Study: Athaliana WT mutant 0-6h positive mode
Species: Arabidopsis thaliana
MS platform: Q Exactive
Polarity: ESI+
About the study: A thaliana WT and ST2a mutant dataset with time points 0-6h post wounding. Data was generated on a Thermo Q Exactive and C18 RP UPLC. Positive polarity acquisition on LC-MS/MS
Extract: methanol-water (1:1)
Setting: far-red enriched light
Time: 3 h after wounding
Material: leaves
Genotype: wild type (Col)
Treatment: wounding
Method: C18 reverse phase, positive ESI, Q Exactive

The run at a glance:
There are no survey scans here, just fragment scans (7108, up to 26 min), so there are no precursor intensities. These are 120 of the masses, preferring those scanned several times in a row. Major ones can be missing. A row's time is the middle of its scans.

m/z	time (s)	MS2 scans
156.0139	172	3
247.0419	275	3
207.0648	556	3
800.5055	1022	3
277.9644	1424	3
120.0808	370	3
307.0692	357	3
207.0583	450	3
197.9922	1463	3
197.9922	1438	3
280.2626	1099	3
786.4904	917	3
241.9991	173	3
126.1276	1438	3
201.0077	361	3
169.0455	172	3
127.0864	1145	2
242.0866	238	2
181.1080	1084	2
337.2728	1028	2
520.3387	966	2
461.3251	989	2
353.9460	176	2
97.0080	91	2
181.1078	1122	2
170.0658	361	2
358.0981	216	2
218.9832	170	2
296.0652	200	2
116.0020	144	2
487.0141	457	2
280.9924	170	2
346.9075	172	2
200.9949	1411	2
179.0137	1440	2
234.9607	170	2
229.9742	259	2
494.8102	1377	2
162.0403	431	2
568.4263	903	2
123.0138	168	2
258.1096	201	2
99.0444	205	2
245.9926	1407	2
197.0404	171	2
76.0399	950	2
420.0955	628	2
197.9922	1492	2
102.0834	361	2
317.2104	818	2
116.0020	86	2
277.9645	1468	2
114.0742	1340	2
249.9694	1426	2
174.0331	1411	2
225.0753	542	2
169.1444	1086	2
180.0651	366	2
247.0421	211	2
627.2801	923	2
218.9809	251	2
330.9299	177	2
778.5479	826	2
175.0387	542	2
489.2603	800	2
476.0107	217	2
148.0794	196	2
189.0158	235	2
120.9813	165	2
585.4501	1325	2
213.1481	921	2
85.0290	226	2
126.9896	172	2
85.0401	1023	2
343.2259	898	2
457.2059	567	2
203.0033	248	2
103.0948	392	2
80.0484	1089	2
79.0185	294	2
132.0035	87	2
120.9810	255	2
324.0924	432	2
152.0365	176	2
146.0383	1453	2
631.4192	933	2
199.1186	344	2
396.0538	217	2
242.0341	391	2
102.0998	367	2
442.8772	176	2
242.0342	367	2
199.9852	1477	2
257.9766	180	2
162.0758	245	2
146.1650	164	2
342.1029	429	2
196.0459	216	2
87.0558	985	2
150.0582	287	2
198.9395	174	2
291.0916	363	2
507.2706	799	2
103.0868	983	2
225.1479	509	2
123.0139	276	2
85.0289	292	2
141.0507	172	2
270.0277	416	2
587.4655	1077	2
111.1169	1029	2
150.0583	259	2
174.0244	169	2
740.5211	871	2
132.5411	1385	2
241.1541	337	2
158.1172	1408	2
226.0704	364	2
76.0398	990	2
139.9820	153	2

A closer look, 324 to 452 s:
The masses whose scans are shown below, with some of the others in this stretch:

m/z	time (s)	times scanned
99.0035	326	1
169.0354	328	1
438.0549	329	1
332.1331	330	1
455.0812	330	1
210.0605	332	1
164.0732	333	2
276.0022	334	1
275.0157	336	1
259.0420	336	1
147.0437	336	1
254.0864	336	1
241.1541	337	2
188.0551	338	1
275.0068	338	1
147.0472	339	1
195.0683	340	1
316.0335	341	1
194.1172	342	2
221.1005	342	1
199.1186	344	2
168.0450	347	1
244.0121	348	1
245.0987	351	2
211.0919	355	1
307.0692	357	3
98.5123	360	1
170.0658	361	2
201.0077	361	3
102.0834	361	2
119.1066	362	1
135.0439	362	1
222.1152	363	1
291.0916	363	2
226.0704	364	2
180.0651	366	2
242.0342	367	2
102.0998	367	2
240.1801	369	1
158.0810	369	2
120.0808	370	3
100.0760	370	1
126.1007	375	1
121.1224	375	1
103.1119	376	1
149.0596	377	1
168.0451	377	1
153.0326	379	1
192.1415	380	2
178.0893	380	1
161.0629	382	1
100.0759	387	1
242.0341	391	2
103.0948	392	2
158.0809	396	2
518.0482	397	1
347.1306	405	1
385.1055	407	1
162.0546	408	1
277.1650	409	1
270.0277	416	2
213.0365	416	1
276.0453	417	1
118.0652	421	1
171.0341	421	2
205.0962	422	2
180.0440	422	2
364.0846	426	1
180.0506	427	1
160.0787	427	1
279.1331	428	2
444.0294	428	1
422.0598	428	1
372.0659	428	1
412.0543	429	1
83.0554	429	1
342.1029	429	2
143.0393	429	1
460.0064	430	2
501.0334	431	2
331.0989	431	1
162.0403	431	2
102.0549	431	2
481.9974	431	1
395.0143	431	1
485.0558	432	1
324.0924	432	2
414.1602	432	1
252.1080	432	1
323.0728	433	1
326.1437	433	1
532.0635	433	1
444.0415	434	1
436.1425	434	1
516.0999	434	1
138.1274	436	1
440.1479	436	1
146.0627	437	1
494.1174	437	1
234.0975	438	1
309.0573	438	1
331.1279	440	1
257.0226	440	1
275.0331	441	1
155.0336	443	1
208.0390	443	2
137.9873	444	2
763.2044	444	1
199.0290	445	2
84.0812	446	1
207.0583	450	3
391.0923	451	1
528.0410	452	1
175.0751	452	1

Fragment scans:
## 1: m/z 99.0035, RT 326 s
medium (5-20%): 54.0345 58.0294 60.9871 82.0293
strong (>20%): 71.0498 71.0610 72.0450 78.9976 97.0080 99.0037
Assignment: Losses from the precursor: HF to 78.9976. No formula scored well. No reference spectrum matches.

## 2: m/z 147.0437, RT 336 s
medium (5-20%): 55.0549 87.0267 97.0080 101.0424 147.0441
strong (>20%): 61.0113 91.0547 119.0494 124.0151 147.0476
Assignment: Losses from the precursor: CO to 119.0494. Low-mass fragments fit 91.0547 C7H7+, 55.0549 C4H7+. Possible markers: 91.0547 (benzyl or tropylium). No formula scored well. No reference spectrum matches.

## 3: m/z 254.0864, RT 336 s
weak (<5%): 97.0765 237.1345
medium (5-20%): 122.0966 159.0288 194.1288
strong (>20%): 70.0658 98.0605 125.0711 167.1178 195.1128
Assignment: Best ion formula, uncertain: C8H16NO8+. Another ion of the same compound would help confirm this. Some main peaks are unassigned, so the spectrum may be mixed.

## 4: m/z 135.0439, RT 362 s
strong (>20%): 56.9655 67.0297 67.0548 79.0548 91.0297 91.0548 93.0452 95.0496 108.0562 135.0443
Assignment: Ion formula C8H7O2+; adduct and structure open.

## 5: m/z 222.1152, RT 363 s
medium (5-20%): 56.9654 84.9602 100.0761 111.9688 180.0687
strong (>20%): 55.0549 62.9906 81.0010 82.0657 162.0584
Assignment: Best ion formula, uncertain: C9H20NO3S+. Estimated probability 0.51.
Assigned peaks: 180.0687 C6H14NO3S+ loss of C3H6; 162.0584 C6H12NO2S+ loss of C3H8O; 100.0761 C5H10NO+ loss of C4H10O2S; 82.0657 C5H8N+; 81.0010 CH5O2S+ loss of C8H15NO; 62.9906 CH3OS+ loss of C8H17NO2; 55.0549 C4H7+ loss of C5H13NO3S

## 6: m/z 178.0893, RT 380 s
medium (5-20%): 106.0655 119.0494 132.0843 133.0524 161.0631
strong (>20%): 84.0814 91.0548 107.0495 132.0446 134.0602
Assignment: Likely formula C7H15NO2S ([M+H]+, ion C7H16NO2S+).

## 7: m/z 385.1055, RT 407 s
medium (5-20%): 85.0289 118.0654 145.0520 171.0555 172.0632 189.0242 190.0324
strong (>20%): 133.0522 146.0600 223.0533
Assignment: [M+H]+ of C16H20N2O7S; a weak lead is OCC1OC(SC(Cc2c[nH]c3cccc(O)c23)=NO)C(O)C(O)C1O or something close to it. Estimated probability 0.52.
Candidates for C16H20N2O7S [M+H]+, with the chance of each: OCC1OC(SC(Cc2c[nH]c3cccc(O)c23)=NO)C(O)C(O)C1O, p=0.41; OCC1OC(SC(Cc2c[nH]c3ccc(O)cc23)=NO)C(O)C(O)C1O (in silico), p=0.06; none of these, p=0.53
Assigned peaks: 190.0324 C10H8NOS+ loss of C6H13NO6; 172.0632 C10H8N2O+•; 171.0555 C10H7N2O+; 146.0600 C9H8NO+; 133.0522 C8H7NO+•; 118.0654 C8H8N+; 85.0289 C4H5O2+

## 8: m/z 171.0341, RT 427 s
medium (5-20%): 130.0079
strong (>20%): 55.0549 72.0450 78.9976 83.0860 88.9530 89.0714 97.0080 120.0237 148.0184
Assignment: Low-mass fragments fit 55.0549 C4H7+. No formula scored well. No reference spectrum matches.

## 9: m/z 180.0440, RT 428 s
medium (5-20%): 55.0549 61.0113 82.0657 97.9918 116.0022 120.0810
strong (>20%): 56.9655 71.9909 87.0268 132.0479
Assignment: Reads as calcium adduct ion (CaC6H10N3O+). A better scan would help confirm this. Estimated probability 0.88.

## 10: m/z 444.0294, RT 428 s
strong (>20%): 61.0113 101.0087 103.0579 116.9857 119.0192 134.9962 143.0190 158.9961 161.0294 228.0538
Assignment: No formula scored well. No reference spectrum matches.

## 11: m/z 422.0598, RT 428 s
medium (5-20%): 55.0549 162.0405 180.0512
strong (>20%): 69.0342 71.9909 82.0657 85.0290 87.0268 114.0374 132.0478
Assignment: [M+H]+ of C12H23NO9S3; probably 4-Methylthiobutyl glucosinolate, CSCCCCC(=NOS(=O)(=O)O)SC1OC(CO)C(O)C(O)C1O or a near isomer. Estimated probability 0.83. Class: Organooxygen compounds.
Candidates for C12H23NO9S3 [M+H]+, with the chance of each: 4-Methylthiobutyl glucosinolate, CSCCCCC(=NOS(=O)(=O)O)SC1OC(CO)C(O)C(O)C1O, p=0.36; none of these, p=0.64
Assigned peaks: 132.0478 C5H10NOS+; 114.0374 C5H8NS+; 87.0268 C4H7S+; 85.0290 C4H5O2+; 82.0657 C5H8N+; 71.9909 C2H2NS+; 69.0342 C4H5O+; 55.0549 C4H7+

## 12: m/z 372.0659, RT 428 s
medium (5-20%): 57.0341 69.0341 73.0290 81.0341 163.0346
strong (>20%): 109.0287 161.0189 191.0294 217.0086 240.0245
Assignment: Losses from the precursor: C5H8O4 to 240.0245. Low-mass fragments fit 109.0287 C6H5O2+, 81.0341 C5H5O+, 73.0290 C3H5O2+, 69.0341 C4H5O+, 57.0341 C3H5O+. Candidate ion formulas, none certain: C15H19NO6PS+, score 0.25. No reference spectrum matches.

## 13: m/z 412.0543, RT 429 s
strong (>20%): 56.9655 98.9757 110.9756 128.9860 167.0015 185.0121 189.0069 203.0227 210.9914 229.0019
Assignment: Reads as calcium adduct ion (CaC15H18NO10+). Estimated probability 0.75.

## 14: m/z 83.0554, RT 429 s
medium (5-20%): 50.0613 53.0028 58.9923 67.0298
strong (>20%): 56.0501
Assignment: No formula scored well. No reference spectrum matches.

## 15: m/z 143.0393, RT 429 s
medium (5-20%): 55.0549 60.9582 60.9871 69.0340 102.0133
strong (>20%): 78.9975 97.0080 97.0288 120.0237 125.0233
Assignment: Low-mass fragments fit 69.0340 C4H5O+, 55.0549 C4H7+. No formula scored well. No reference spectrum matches.

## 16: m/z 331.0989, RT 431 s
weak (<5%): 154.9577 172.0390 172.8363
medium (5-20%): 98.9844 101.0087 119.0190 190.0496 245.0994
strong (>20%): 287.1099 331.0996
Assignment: Best ion formula, uncertain: C12H20NaO9+. Another ion of the same compound would help confirm this.

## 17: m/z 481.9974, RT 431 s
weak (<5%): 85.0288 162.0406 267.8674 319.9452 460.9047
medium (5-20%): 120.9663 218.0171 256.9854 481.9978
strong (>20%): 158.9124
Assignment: Reads as inorganic or metal-containing ion. Estimated probability 0.80.

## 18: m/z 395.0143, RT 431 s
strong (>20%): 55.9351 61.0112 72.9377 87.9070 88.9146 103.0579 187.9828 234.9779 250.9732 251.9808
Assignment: Reads as inorganic or metal-containing ion. Estimated probability 0.80.

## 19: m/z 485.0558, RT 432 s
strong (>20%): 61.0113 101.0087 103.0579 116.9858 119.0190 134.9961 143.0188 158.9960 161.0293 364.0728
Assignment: No formula scored well. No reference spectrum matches.

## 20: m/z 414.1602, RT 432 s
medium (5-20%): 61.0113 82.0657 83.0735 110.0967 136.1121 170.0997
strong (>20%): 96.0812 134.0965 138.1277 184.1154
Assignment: Likely formula C16H31NO7S2 ([M+H]+, ion C16H32NO7S2+). Estimated probability 0.74. Class: Organooxygen compounds.
Candidates for C16H31NO7S2 [M+H]+, with the chance of each: CS(=O)CCCCCCCCC(=NO)SC1OC(CO)C(O)C(O)C1O, p=0.15; none of these, p=0.85
Assigned peaks: 184.1154 C10H18NS+; 170.0997 C9H16NS+; 138.1277 C9H16N+; 136.1121 C9H14N+; 134.0965 C9H12N+; 110.0967 C7H12N+; 96.0812 C6H10N+; 82.0657 C5H8N+; 61.0113 C2H5S+

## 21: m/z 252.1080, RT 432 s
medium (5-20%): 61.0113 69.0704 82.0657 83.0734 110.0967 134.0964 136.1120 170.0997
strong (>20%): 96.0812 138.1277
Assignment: Best ion formula, uncertain: C10H22NO2S2+. Another ion of the same compound would help confirm this. Estimated probability 0.84.
Assigned peaks: 170.0997 C9H16NS+; 138.1277 C9H16N+; 136.1120 C9H14N+; 134.0964 C9H12N+; 110.0967 C7H12N+; 96.0812 C6H10N+; 82.0657 C5H8N+; 69.0704 C5H9+ loss of C5H13NO2S2; 61.0113 C2H5S+ loss of C8H17NO2S

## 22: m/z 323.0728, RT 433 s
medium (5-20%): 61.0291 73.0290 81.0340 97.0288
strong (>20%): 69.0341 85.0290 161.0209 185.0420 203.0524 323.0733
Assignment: [M+Na]+ of C13H16O8; a weak lead is Benzoic acid + 1O, O-Hex, O=C(O)c1ccccc1OC1OC(CO)C(O)C(O)C1O or something close to it. Estimated probability 0.53.
Candidates for C13H16O8 [M+Na]+, with the chance of each: Benzoic acid + 1O, O-Hex, O=C(O)c1ccccc1OC1OC(CO)C(O)C(O)C1O, p=0.07; glucosyl salicylate, O=C(OC1OC(CO)C(O)C(O)C1O)c1ccccc1O, p=0.06; none of these, p=0.87
Assigned peaks: 323.0733 C13H16NaO8+ precursor; 203.0524 C6H12NaO6+ loss of C7H4O2; 185.0420 C6H10NaO5+ loss of C7H6O3; 161.0209 C7H6NaO3+ loss of C6H10O5; 97.0288 C5H5O2+; 85.0290 C4H5O2+; 81.0340 C5H5O+; 73.0290 C3H5O2+; 69.0341 C4H5O+; 61.0291 C2H5O2+

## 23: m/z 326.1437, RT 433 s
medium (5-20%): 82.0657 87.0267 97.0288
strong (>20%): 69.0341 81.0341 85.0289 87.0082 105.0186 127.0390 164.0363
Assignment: Likely formula C12H20O9 ([M+NH4]+, ion C12H24NO9+). Estimated probability 0.83.
Candidates for C12H20O9 [M+NH4]+, with the chance of each: CC(C)OC1OC(COC(=O)CC(=O)O)C(O)C(O)C1O (in silico), p=0.11; CCCOC1OC(COC(=O)CC(=O)O)C(O)C(O)C1O (in silico), p=0.05; none of these, p=0.84
Assigned peaks: 127.0390 C6H7O3+; 105.0186 C3H5O4+; 97.0288 C5H5O2+; 87.0082 C3H3O3+; 85.0289 C4H5O2+; 81.0341 C5H5O+; 69.0341 C4H5O+

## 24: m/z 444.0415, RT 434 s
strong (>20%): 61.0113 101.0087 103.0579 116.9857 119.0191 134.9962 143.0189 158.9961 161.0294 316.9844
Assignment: Best ion formula, uncertain: C12H23NNaO9S3+. Estimated probability 0.51.
Assigned peaks: 158.9961 C2H7O6S+; 103.0579 C5H11S+; 61.0113 C2H5S+

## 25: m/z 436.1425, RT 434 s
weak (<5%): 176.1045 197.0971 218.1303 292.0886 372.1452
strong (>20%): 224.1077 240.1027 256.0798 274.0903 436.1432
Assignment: Appears at about the same time as scan 20, and the two masses fit one molecule, C16H31NO7S2, as [M+H]+ there and [M+Na]+ here. That would make the ion C16H31NNaO7S2+.
Assigned peaks: 436.1432 C16H31NNaO7S2+ precursor; 274.0903 C9H17NNaO7+ loss of C7H14S2; 256.0798 C9H15NNaO6+ loss of C7H16OS2; 240.1027 C10H19NNaO2S+ loss of C6H12O5S; 224.1077 C15H14NO+

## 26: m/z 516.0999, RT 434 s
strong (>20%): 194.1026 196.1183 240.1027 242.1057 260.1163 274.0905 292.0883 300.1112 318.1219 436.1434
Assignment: Ion formula C16H31NNaO10S3+; adduct and structure open. Estimated probability 0.91. Class: Organooxygen compounds. Another ion of the same compound would help confirm this.
Assigned peaks: 436.1434 C16H31NNaO7S2+ loss of SO3; 318.1219 C10H24NO8S+ loss of C6H7NaO2S2; 300.1112 C10H22NO7S+; 242.1057 C8H20NO5S+; 196.1183 C7H18NO5+; 194.1026 C7H16NO5+

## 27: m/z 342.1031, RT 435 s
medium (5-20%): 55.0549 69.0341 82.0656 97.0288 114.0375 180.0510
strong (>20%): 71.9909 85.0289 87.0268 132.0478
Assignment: Tentatively 4-(methylthio)butyldesulfoglucosinolate, CSCCCCC(=NO)SC1OC(CO)C(O)C(O)C1O (C12H23NO6S2, [M+H]+). Estimated probability 0.65.
Candidates for C12H23NO6S2 [M+H]+, with the chance of each: 4-(methylthio)butyldesulfoglucosinolate, CSCCCCC(=NO)SC1OC(CO)C(O)C(O)C1O, p=0.65; none of these, p=0.35
Assigned peaks: 132.0478 C5H10NOS+; 114.0375 C5H8NS+; 97.0288 C5H5O2+; 87.0268 C4H7S+; 85.0289 C4H5O2+; 82.0656 C5H8N+; 71.9909 C2H2NS+; 69.0341 C4H5O+; 55.0549 C4H7+

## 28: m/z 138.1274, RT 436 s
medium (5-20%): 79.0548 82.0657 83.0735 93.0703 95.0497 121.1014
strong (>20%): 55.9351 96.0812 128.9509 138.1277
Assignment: Ion formula C9H16N+; adduct and structure open. May be an in-source fragment.

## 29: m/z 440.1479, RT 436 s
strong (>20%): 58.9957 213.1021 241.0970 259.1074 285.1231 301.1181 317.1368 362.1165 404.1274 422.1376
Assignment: Likely formula C19H25N3O7S ([M+H]+, ion C19H26N3O7S+). Estimated probability 0.81.
Assigned peaks: 404.1274 C19H22N3O5S+ loss of 2 H2O; 362.1165 C14H22N2O7S+•; 317.1368 C16H19N3O4+•; 301.1181 C16H17N2O4+ loss of C3H9NO3S; 241.0970 C14H13N2O2+ loss of C5H13NO5S; 213.1021 C13H13N2O+; 58.9957 C2H3S+

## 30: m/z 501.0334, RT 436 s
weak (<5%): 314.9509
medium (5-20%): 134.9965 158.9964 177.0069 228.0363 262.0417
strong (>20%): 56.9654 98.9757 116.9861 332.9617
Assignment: Reads as calcium adduct ion (CaC16H18N4O10Cl+). Estimated probability 0.51.

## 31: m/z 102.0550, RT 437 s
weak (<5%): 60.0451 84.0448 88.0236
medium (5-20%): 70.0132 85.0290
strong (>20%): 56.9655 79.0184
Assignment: Best ion formula, uncertain: C4H8NO2+. Some main peaks are unassigned, so the spectrum may be mixed.

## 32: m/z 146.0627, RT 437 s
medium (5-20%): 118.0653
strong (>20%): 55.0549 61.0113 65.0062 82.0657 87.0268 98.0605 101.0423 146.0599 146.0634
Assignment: Likely formula C6H11NOS ([M+H]+, ion C6H12NOS+). Estimated probability 0.85.
Assigned peaks: 146.0634 C6H12NOS+ precursor; 101.0423 C5H9S+ loss of CH3NO; 98.0605 C5H8NO+ loss of CH4S; 87.0268 C4H7S+ loss of C2H5NO; 82.0657 C5H8N+ loss of CH4OS; 65.0062 CH5OS+ loss of C5H7N; 61.0113 C2H5S+ loss of C4H7NO; 55.0549 C4H7+ loss of C2H5NOS

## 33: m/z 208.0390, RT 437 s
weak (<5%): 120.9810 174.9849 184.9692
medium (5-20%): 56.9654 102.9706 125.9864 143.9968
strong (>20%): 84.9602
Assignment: Reads as inorganic or metal-containing ion. Estimated probability 0.80.

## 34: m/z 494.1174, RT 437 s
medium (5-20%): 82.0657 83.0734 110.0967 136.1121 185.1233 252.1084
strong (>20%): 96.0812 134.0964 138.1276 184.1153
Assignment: [M+H]+ of C16H31NO10S3; probably (Methylsulfinyl)octyl glucosinolate, C[S+]([O-])CCCCCCCCC(=NOS(=O)(=O)O)SC1OC(CO)C(O)C(O)C1O or a near isomer. Estimated probability 0.82.
Candidates for C16H31NO10S3 [M+H]+, with the chance of each: (Methylsulfinyl)octyl glucosinolate, C[S+]([O-])CCCCCCCCC(=NOS(=O)(=O)O)SC1OC(CO)C(O)C(O)C1O, p=0.40; none of these, p=0.60
Assigned peaks: 252.1084 C9H18NO7+; 184.1153 C10H18NS+; 138.1276 C9H16N+; 136.1121 C9H14N+; 134.0964 C9H12N+; 110.0967 C7H12N+; 96.0812 C6H10N+; 82.0657 C5H8N+

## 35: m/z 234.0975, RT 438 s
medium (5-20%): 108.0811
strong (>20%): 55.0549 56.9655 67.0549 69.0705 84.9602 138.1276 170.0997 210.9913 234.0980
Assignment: [M+H]+ of C10H19NOS2; probably 1-isothiocyanato-8-methanesulfinyloctane, C[S+]([O-])CCCCCCCCN=C=S or a near isomer. Estimated probability 0.83.
Candidates for C10H19NOS2 [M+H]+, with the chance of each: 1-isothiocyanato-8-methanesulfinyloctane, C[S+]([O-])CCCCCCCCN=C=S, p=0.32; none of these, p=0.68
Assigned peaks: 234.0980 C10H20NOS2+ precursor; 170.0997 C9H16NS+ loss of CH4OS; 138.1276 C9H16N+ loss of CH4OS2; 108.0811 C7H10N+; 69.0705 C5H9+ loss of C5H11NOS2; 67.0549 C5H7+ loss of C5H13NOS2; 55.0549 C4H7+ loss of C6H13NOS2

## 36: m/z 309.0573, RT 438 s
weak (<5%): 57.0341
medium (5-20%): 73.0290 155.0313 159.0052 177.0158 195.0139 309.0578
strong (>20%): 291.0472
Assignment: Ion formula C12H14NaO8+; adduct and structure open.

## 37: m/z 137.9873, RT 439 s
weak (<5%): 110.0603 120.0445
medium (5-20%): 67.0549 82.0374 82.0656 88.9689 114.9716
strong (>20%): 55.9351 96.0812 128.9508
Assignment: Reads as iron adduct ion (FeC4H6N2+). Estimated probability 0.95.

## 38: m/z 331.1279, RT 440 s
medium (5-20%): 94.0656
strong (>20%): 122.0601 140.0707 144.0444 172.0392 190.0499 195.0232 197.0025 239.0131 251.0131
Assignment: Likely formula C17H18N2O5 ([M+H]+, ion C17H19N2O5+). Estimated probability 0.82.
Candidates for C17H18N2O5 [M+H]+, with the chance of each: CCOC(=O)C1=C(N)Oc2ccccc2C1C(C#N)C(=O)OCC, p=0.43; O=C(COC(=O)c1cc(=O)[nH]c2ccccc12)NCC1CCCO1, p=0.04; none of these, p=0.53
Assigned peaks: 190.0499 C10H8NO3+ loss of C7H11NO2; 172.0392 C10H6NO2+ loss of C7H13NO3; 144.0444 C9H6NO+ loss of C8H13NO4; 140.0707 C7H10NO2+ loss of C10H9NO3; 122.0601 C7H8NO+; 94.0656 C6H8N+

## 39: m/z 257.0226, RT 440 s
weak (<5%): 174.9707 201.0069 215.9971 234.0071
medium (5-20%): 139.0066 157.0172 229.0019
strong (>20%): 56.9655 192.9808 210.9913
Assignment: Reads as calcium adduct ion (CaC11H9N2O3+). Estimated probability 0.85.

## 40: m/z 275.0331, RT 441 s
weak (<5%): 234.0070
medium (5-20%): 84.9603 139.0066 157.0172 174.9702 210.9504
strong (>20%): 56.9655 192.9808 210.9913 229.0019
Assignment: Reads as calcium adduct ion (CaC11H11N2O4+). Estimated probability 0.60.

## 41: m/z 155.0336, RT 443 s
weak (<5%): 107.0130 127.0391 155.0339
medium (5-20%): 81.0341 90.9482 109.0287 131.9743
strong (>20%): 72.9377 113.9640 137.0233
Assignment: Ion formula C7H7O4+; adduct and structure open. Some main peaks are unassigned, so the spectrum may be mixed.

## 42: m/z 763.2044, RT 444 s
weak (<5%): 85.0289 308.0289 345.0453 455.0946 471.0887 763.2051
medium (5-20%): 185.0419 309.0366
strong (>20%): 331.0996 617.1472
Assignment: Ion formula C33H40NaO19+; adduct and structure open.

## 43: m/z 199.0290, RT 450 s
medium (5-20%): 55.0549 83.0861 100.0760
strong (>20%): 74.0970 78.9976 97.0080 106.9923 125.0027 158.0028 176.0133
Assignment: Low-mass fragments fit 55.0549 C4H7+. No formula scored well. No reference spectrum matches.

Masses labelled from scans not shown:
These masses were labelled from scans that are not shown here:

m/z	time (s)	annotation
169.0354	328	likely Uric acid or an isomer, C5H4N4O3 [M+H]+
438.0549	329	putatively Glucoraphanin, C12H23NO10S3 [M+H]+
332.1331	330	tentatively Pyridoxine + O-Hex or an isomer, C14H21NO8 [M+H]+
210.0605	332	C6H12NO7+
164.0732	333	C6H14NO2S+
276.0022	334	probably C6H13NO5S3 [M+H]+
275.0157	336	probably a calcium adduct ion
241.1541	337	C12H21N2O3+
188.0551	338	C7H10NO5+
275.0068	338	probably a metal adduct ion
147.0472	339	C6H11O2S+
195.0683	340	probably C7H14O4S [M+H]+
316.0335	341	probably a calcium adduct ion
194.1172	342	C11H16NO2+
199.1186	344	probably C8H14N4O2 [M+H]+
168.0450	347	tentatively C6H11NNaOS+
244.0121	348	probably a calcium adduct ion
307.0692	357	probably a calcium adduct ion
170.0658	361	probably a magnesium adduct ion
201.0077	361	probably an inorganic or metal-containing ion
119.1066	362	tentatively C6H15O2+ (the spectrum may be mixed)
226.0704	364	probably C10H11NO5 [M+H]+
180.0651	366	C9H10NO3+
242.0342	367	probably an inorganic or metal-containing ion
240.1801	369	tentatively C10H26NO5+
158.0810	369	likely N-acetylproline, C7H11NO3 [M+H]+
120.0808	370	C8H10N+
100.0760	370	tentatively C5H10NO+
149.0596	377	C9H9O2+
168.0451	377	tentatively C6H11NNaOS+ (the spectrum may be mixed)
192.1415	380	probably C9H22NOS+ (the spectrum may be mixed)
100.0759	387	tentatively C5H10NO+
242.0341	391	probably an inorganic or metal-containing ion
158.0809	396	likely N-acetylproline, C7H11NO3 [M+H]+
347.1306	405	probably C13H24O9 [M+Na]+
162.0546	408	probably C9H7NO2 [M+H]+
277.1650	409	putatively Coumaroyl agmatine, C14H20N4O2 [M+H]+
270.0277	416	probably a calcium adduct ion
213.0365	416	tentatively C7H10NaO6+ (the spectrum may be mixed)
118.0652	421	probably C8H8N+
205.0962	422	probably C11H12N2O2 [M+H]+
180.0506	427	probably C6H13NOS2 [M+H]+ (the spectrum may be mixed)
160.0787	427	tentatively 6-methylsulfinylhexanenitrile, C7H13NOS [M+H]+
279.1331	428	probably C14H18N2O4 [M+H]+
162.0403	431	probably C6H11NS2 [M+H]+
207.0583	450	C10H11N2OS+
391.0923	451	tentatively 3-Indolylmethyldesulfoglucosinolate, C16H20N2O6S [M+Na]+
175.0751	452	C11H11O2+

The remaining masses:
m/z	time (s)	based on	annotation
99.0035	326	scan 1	unlabelled
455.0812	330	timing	probably [M+NH4]+ of the molecule that gives 438.0549 (putatively Glucoraphanin)
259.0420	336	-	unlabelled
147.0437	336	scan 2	unlabelled
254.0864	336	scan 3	tentatively C8H16NO8+ (the spectrum may be mixed)
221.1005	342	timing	probably [M+Na]+ of the molecule that gives 199.1186 (C8H14N4O2)
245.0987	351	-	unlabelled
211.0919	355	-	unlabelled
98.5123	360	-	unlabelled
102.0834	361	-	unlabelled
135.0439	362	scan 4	probably C8H7O2+
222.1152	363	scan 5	tentatively C9H20NO3S+
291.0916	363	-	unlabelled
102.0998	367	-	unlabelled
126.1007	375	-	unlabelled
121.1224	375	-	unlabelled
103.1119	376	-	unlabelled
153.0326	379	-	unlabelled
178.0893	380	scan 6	probably C7H15NO2S [M+H]+
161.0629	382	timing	probably [M+H-NH3]+ of the molecule that gives 178.0893 (C7H15NO2S)
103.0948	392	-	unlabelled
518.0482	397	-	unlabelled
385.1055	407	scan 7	tentatively OCC1OC(SC(Cc2c[nH]c3cccc(O)c23)=NO)C(O)C(O)C1O or an isomer, C16H20N2O7S [M+H]+
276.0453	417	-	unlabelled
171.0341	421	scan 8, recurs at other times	unlabelled (perhaps background, or a peak's tail)
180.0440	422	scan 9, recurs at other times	probably a calcium adduct ion (perhaps background, or a peak's tail)
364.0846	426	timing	probably [M+Na]+ of the molecule that gives 342.1029 (tentatively 4-(methylthio)butyldesulfoglucosinolate)
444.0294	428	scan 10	unlabelled
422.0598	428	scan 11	likely 4-Methylthiobutyl glucosinolate or an isomer, C12H23NO9S3 [M+H]+
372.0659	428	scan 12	unlabelled
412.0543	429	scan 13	probably a calcium adduct ion
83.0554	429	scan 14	unlabelled
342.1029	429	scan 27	tentatively 4-(methylthio)butyldesulfoglucosinolate, C12H23NO6S2 [M+H]+
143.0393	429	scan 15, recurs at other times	unlabelled (perhaps background, or a peak's tail)
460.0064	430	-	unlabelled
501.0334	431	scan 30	probably a calcium adduct ion
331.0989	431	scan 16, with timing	probably [M+Na]+ of the molecule that gives 326.1437 (C12H20O9)
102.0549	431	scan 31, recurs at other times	tentatively C4H8NO2+ (the spectrum may be mixed) (perhaps background, or a peak's tail)
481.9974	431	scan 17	probably an inorganic or metal-containing ion
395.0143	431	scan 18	probably an inorganic or metal-containing ion
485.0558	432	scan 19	unlabelled
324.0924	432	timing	probably [M+H-H2O]+ of the molecule that gives 342.1029 (tentatively 4-(methylthio)butyldesulfoglucosinolate)
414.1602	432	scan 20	probably C16H31NO7S2 [M+H]+
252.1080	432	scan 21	tentatively C10H22NO2S2+
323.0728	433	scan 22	tentatively Benzoic acid + 1O, O-Hex or an isomer, C13H16O8 [M+Na]+
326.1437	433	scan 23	probably C12H20O9 [M+NH4]+
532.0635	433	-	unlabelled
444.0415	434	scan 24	tentatively C12H23NNaO9S3+
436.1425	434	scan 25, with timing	probably [M+Na]+ of the molecule that gives 414.1602 (C16H31NO7S2)
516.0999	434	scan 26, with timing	probably [M+Na]+ of the molecule that gives 494.1174 (likely (Methylsulfinyl)octyl glucosinolate or an isomer)
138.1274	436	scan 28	probably C9H16N+
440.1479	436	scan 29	probably C19H25N3O7S [M+H]+
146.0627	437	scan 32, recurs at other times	probably C6H11NOS [M+H]+ (perhaps background, or a peak's tail)
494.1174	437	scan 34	likely (Methylsulfinyl)octyl glucosinolate or an isomer, C16H31NO10S3 [M+H]+
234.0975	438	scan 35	likely 1-isothiocyanato-8-methanesulfinyloctane or an isomer, C10H19NOS2 [M+H]+
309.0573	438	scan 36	probably C12H14NaO8+
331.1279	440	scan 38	probably C17H18N2O5 [M+H]+
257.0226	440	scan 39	probably a calcium adduct ion
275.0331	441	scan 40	probably a calcium adduct ion
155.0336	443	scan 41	probably C7H7O4+ (the spectrum may be mixed)
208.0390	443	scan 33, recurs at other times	probably an inorganic or metal-containing ion (perhaps background, or a peak's tail)
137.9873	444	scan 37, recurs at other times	probably an iron adduct ion (perhaps background, or a peak's tail)
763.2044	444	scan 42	probably C33H40NaO19+
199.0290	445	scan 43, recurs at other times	unlabelled (perhaps background, or a peak's tail)
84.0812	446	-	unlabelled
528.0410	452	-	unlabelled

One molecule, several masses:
- At 329 s, 2 masses probably come from one molecule, putatively Glucoraphanin (C12H23NO10S3): 438.0549 [M+H]+ and 455.0812 [M+NH4]+.
- At 344 s, 2 masses probably come from one molecule, C8H14N4O2: 199.1186 [M+H]+ and 221.1005 [M+Na]+.
- At 380 s, 2 masses probably come from one molecule, C7H15NO2S: 178.0893 [M+H]+ and 161.0629 [M+H-NH3]+.
- At 429 s, 3 masses probably come from one molecule, tentatively 4-(methylthio)butyldesulfoglucosinolate (C12H23NO6S2): 342.1029 [M+H]+, 364.0846 [M+Na]+ and 324.0924 [M+H-H2O]+.
- At 432 s, 2 masses probably come from one molecule, C16H31NO7S2: 414.1602 [M+H]+ and 436.1425 [M+Na]+.
- At 433 s, 2 masses probably come from one molecule, C12H20O9: 326.1437 [M+NH4]+ and 331.0989 [M+Na]+.
- At 437 s, 2 masses probably come from one molecule, likely (Methylsulfinyl)octyl glucosinolate or an isomer (C16H31NO10S3): 494.1174 [M+H]+ and 516.0999 [M+Na]+.